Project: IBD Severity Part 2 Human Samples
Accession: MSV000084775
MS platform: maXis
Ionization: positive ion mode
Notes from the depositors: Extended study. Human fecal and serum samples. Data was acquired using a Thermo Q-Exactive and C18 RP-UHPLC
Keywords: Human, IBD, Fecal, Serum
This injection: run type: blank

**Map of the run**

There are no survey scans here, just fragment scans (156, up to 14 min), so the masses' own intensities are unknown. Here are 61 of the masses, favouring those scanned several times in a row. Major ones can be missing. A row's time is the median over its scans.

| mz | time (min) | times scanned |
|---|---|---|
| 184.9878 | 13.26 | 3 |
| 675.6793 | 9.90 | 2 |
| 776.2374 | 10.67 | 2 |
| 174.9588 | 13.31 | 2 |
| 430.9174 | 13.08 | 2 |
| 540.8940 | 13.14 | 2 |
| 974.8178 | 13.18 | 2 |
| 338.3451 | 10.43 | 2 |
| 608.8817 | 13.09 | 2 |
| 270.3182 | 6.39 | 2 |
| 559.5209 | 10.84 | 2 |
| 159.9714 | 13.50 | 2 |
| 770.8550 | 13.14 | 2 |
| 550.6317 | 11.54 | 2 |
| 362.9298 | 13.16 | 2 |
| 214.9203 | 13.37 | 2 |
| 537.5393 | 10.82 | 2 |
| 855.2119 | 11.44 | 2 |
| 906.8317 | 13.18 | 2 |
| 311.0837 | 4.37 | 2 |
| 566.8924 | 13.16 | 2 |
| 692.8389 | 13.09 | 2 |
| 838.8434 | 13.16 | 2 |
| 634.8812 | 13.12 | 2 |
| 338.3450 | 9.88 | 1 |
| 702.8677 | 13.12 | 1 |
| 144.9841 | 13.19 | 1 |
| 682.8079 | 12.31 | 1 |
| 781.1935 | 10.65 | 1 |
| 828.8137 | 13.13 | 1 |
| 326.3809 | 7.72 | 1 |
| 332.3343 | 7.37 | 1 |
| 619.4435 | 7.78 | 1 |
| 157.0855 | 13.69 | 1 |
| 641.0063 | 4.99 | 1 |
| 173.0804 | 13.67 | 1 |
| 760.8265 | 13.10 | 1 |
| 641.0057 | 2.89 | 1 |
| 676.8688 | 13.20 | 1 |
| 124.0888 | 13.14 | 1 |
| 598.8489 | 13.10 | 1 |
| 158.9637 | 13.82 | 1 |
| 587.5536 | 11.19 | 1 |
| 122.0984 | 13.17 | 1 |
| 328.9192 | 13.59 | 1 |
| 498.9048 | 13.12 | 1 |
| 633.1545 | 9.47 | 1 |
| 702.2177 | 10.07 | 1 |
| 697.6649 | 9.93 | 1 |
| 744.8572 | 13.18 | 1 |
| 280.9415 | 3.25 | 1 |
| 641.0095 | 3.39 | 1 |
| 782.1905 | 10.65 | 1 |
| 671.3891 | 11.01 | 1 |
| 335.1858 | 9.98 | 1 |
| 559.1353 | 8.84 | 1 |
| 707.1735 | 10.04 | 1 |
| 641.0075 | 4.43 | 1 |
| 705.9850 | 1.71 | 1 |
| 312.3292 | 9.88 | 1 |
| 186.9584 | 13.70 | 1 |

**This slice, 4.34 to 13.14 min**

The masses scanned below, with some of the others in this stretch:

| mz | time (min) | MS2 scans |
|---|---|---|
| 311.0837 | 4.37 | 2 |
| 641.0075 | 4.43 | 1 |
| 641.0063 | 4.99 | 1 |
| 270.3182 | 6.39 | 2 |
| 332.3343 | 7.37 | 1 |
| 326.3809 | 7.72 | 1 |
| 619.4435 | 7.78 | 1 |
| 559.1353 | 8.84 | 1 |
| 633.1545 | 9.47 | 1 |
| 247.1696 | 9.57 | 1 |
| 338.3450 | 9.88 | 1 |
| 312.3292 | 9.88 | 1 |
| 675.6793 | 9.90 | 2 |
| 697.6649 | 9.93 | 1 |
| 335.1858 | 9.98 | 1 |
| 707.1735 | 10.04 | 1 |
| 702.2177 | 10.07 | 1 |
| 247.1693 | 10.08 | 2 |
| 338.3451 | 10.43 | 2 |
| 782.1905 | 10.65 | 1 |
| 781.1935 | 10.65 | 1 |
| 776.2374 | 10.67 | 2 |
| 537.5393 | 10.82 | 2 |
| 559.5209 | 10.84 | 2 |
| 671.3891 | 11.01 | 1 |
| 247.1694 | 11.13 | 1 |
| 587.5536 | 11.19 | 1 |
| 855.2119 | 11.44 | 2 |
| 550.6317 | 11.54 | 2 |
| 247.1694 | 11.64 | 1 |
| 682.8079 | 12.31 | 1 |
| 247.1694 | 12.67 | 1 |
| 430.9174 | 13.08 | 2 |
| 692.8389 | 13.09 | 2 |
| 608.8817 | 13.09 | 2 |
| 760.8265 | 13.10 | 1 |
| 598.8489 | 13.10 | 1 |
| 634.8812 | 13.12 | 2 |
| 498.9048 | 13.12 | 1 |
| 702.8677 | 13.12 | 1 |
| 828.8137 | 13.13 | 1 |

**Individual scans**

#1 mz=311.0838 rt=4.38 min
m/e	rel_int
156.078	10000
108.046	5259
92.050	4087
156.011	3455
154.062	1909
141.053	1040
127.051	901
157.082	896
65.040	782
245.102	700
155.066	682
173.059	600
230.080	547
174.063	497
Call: [M+H]+ of C12H14N4O4S, probably Sulfadimethoxine, COc1cc(NS(=O)(=O)c2ccc(N)cc2)nc(OC)n1. This scan alone may not settle the call. (p = 0.74).
Structure candidates for C12H14N4O4S [M+H]+, most likely first: Sulfadimethoxine, COc1cc(NS(=O)(=O)c2ccc(N)cc2)nc(OC)n1, p=0.74; sulphamoprine, COc1cc(OC)nc(NS(=O)(=O)c2ccc(N)cc2)n1, p=0.08; Sulfadoxine, COc1ncnc(NS(=O)(=O)c2ccc(N)cc2)c1OC, p=0.05; other, p=0.13
Assigned peaks: 245.102 C12H13N4O2+ (loss of H2O2S); 156.078 C11H10N+ (loss of CH5N3O4S); 156.011 C6H6NO2S+ from *S(=O)(=O)c1ccc(N)cc1; 127.051 C5H7N2O2+ (loss of C7H8N2O2S); 65.040 C5H5+

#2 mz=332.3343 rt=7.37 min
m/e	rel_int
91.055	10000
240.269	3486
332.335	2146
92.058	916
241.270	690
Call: Likely Benzyl-dimethyl-tetradecylammonium, CCCCCCCCCCCCCC[N+](C)(C)Cc1ccccc1 or a close isomer (C23H42N, [M]+). (p = 0.81). Class: Benzene and substituted derivatives. This scan alone may not settle the call.
Assigned peaks: 240.269 C16H34N+ (loss of C7H8); 91.055 C7H7+

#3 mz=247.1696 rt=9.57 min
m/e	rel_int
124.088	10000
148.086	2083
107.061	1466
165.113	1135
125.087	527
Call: Ion formula probably C12H19N6+. (p = 0.74).
Assigned peaks: 165.113 C8H13N4+ (loss of C4H6N2); 148.086 C8H10N3+ (loss of C4H9N3); 124.088 C6H10N3+ (loss of C6H9N3); 107.061 C6H7N2+ (loss of C6H12N4)

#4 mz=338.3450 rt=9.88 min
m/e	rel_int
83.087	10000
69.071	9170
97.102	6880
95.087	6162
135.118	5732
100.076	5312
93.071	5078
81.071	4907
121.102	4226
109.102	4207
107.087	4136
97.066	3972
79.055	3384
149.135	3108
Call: Composition C22H44NO+; not identified further. Possibly formed in the source. (p = 1.00).
Assigned peaks: 121.102 C9H13+; 109.102 C8H13+; 107.087 C8H11+; 100.076 C5H10NO+; 97.102 C7H13+; 97.066 C6H9O+; 93.071 C7H9+; 83.087 C6H11+; 81.071 C6H9+; 79.055 C6H7+; 69.071 C5H9+

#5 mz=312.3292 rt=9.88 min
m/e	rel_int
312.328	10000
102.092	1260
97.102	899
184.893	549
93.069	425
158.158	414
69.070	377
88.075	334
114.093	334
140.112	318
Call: Ion formula probably C20H42NO+. This scan alone may not settle the call. (p = 0.70).
Structure candidates for C20H41NO [M+H]+, most likely first: Icosanamide, CCCCCCCCCCCCCCCCCCCC(N)=O, p=0.13; 3,7,11,15-tetramethylhexadecanamide, CC(C)CCCC(C)CCCC(C)CCCC(C)CC(N)=O, p=0.03; other, p=0.84
Assigned peaks: 312.328 precursor; 102.092 C5H12NO+; 97.102 C7H13+; 93.069 C7H9+; 88.075 C4H10NO+; 69.070 C5H9+

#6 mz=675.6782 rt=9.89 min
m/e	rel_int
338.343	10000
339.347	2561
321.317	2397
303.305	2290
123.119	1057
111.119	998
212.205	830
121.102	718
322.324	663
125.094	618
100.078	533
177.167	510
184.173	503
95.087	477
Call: Composition C44H87N2O2+; not identified further. (p = 0.99).
Assigned peaks: 338.343 C22H44NO+; 321.317 C22H41O+; 303.305 C22H39+; 125.094 C8H13O+; 121.102 C9H13+; 95.087 C7H11+

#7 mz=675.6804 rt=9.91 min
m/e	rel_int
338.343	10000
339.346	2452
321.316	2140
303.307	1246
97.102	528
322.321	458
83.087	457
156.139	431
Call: Composition C44H87N2O2+; not identified further. (p = 0.97).
Assigned peaks: 338.343 C22H44NO+; 321.316 C22H41O+; 156.139 C9H18NO+; 97.102 C7H13+

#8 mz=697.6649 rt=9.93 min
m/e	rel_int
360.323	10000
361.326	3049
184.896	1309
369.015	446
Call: Composition C44H86N2NaO2+; not identified further. Another ion of the same compound would help confirm this. (p = 0.94)

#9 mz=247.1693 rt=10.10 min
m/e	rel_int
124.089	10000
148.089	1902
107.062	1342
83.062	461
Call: Ion formula probably C12H19N6+. Much of the strong signal is not assigned to this ion.

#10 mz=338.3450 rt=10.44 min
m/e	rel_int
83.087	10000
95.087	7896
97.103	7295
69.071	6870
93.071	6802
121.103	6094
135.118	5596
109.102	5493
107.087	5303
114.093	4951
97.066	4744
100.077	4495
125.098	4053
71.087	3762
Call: Ion C22H44NO+, likely [M+H]+ of C22H43NO; structure open. (p = 0.91).
Assigned peaks: 135.118 C10H15+; 109.102 C8H13+; 107.087 C8H11+; 97.066 C6H9O+; 95.087 C7H11+; 93.071 C7H9+; 83.087 C6H11+; 69.071 C5H9+

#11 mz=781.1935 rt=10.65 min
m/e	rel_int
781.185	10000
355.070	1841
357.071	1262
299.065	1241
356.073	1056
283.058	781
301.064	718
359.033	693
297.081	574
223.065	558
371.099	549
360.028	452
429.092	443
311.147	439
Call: Likely siloxane background ion. This scan alone may not settle the call. (p = 0.93)

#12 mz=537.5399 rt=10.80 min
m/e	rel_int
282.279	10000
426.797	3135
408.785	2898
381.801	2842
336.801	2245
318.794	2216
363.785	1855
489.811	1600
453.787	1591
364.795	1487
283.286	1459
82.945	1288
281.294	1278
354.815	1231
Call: [M+H]+ of C34H68N2O2; a weak lead is N-[2-(hexadecanoylamino)ethyl]hexadecanamide, CCCCCCCCCCCCCCCC(=O)NCCNC(=O)CCCCCCCCCCCCCCC or something close to it. Much of the strong signal is not assigned to this ion.

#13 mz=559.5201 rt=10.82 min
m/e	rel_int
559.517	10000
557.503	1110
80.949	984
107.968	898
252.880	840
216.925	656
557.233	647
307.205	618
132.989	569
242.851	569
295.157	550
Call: Comes out with scan 12, and the two masses fit one molecule, C34H68N2O2, as [M+H]+ there and [M+Na]+ here. That would make the ion C34H68N2NaO2+.

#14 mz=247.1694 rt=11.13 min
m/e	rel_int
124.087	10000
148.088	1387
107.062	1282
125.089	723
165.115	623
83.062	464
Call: Ion formula probably C12H19N6+. (p = 0.74).
Assigned peaks: 148.088 C8H10N3+ (loss of C4H9N3); 124.087 C6H10N3+ (loss of C6H9N3)

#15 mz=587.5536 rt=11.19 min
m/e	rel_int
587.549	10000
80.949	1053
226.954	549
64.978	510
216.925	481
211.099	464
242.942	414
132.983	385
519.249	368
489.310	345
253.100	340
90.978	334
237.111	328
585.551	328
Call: Likely inorganic or metal-containing ion. This scan alone may not settle the call. (p = 0.78)

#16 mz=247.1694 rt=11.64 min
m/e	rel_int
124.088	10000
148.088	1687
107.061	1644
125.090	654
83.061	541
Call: Ion formula probably C12H19N6+.

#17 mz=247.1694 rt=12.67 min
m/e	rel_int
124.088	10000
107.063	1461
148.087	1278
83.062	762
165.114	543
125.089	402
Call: Ion formula probably C12H19N6+. (p = 0.74).
Assigned peaks: 165.114 C8H13N4+ (loss of C4H6N2); 148.087 C8H10N3+ (loss of C4H9N3); 124.088 C6H10N3+ (loss of C6H9N3)

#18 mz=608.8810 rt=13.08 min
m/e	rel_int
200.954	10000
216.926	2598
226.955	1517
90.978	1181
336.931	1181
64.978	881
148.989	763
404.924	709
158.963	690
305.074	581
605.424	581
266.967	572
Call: Likely inorganic or metal-containing ion. (p = 0.80)

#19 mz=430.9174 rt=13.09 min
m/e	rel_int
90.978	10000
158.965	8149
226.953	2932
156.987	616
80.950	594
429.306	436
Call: Likely salt cluster ion. (p = 0.84)

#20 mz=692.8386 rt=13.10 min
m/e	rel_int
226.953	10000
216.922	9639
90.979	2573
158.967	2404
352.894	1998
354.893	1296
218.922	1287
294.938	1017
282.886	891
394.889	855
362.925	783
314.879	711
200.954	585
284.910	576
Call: Likely inorganic or metal-containing ion. (p = 0.80)

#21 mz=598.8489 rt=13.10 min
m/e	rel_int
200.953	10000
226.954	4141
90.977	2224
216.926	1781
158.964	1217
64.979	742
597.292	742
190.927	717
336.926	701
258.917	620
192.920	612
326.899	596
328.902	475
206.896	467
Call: Likely inorganic or metal-containing ion. (p = 0.80)

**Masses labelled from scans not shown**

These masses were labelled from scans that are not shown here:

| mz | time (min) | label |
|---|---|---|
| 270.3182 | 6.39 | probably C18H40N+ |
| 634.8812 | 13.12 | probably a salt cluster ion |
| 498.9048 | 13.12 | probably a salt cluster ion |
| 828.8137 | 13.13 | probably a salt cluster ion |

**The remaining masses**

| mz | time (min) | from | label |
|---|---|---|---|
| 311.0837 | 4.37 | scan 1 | likely Sulfadimethoxine, C12H14N4O4S [M+H]+, often an added standard |
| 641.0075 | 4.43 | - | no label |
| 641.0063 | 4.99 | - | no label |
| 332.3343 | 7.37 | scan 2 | likely Benzyl-dimethyl-tetradecylammonium or an isomer, C23H42N [M]+, usually a lab contaminant |
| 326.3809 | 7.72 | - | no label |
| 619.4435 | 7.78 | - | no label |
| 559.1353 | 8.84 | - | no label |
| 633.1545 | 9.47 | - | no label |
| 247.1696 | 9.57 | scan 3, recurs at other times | tentatively C12H19N6+ (perhaps background, or a peak's tail) |
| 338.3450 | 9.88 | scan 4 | C22H44NO+ |
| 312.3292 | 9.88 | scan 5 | tentatively C20H42NO+ |
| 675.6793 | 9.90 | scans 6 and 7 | C44H87N2O2+ |
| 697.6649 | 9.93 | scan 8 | probably C44H86N2NaO2+ |
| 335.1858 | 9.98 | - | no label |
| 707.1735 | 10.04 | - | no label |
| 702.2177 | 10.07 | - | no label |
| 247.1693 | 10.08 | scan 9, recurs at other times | tentatively C12H19N6+ (the spectrum may be mixed) (perhaps background, or a peak's tail) |
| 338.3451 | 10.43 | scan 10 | probably C22H43NO [M+H]+ |
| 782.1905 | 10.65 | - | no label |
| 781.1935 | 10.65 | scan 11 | probably a siloxane background ion |
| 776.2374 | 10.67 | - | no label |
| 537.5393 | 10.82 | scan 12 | tentatively N-[2-(hexadecanoylamino)ethyl]hexadecanamide or an isomer, C34H68N2O2 [M+H]+ (the spectrum may be mixed), usually a lab contaminant |
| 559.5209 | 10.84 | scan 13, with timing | probably [M+Na]+ of the molecule that gives 537.5393 (tentatively N-[2-(hexadecanoylamino)ethyl]hexadecanamide or an isomer), usually a lab contaminant |
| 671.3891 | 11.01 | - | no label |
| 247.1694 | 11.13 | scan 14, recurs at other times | tentatively C12H19N6+ (perhaps background, or a peak's tail) |
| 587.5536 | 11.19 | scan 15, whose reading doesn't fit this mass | no label |
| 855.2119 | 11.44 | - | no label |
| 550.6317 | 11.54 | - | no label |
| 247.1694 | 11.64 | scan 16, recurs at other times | tentatively C12H19N6+ (perhaps background, or a peak's tail) |
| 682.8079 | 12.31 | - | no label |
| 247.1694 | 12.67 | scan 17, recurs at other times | tentatively C12H19N6+ (perhaps background, or a peak's tail) |
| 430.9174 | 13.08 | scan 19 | probably a salt cluster ion |
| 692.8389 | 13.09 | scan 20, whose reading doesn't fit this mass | no label |
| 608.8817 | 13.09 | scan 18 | probably an inorganic or metal-containing ion |
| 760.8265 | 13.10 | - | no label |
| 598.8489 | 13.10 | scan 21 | probably an inorganic or metal-containing ion |
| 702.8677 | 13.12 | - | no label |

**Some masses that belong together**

- At 10.82 min, 2 masses probably come from one molecule, tentatively N-[2-(hexadecanoylamino)ethyl]hexadecanamide or an isomer (C34H68N2O2), usually a lab contaminant: 537.5393 [M+H]+ and 559.5209 [M+Na]+.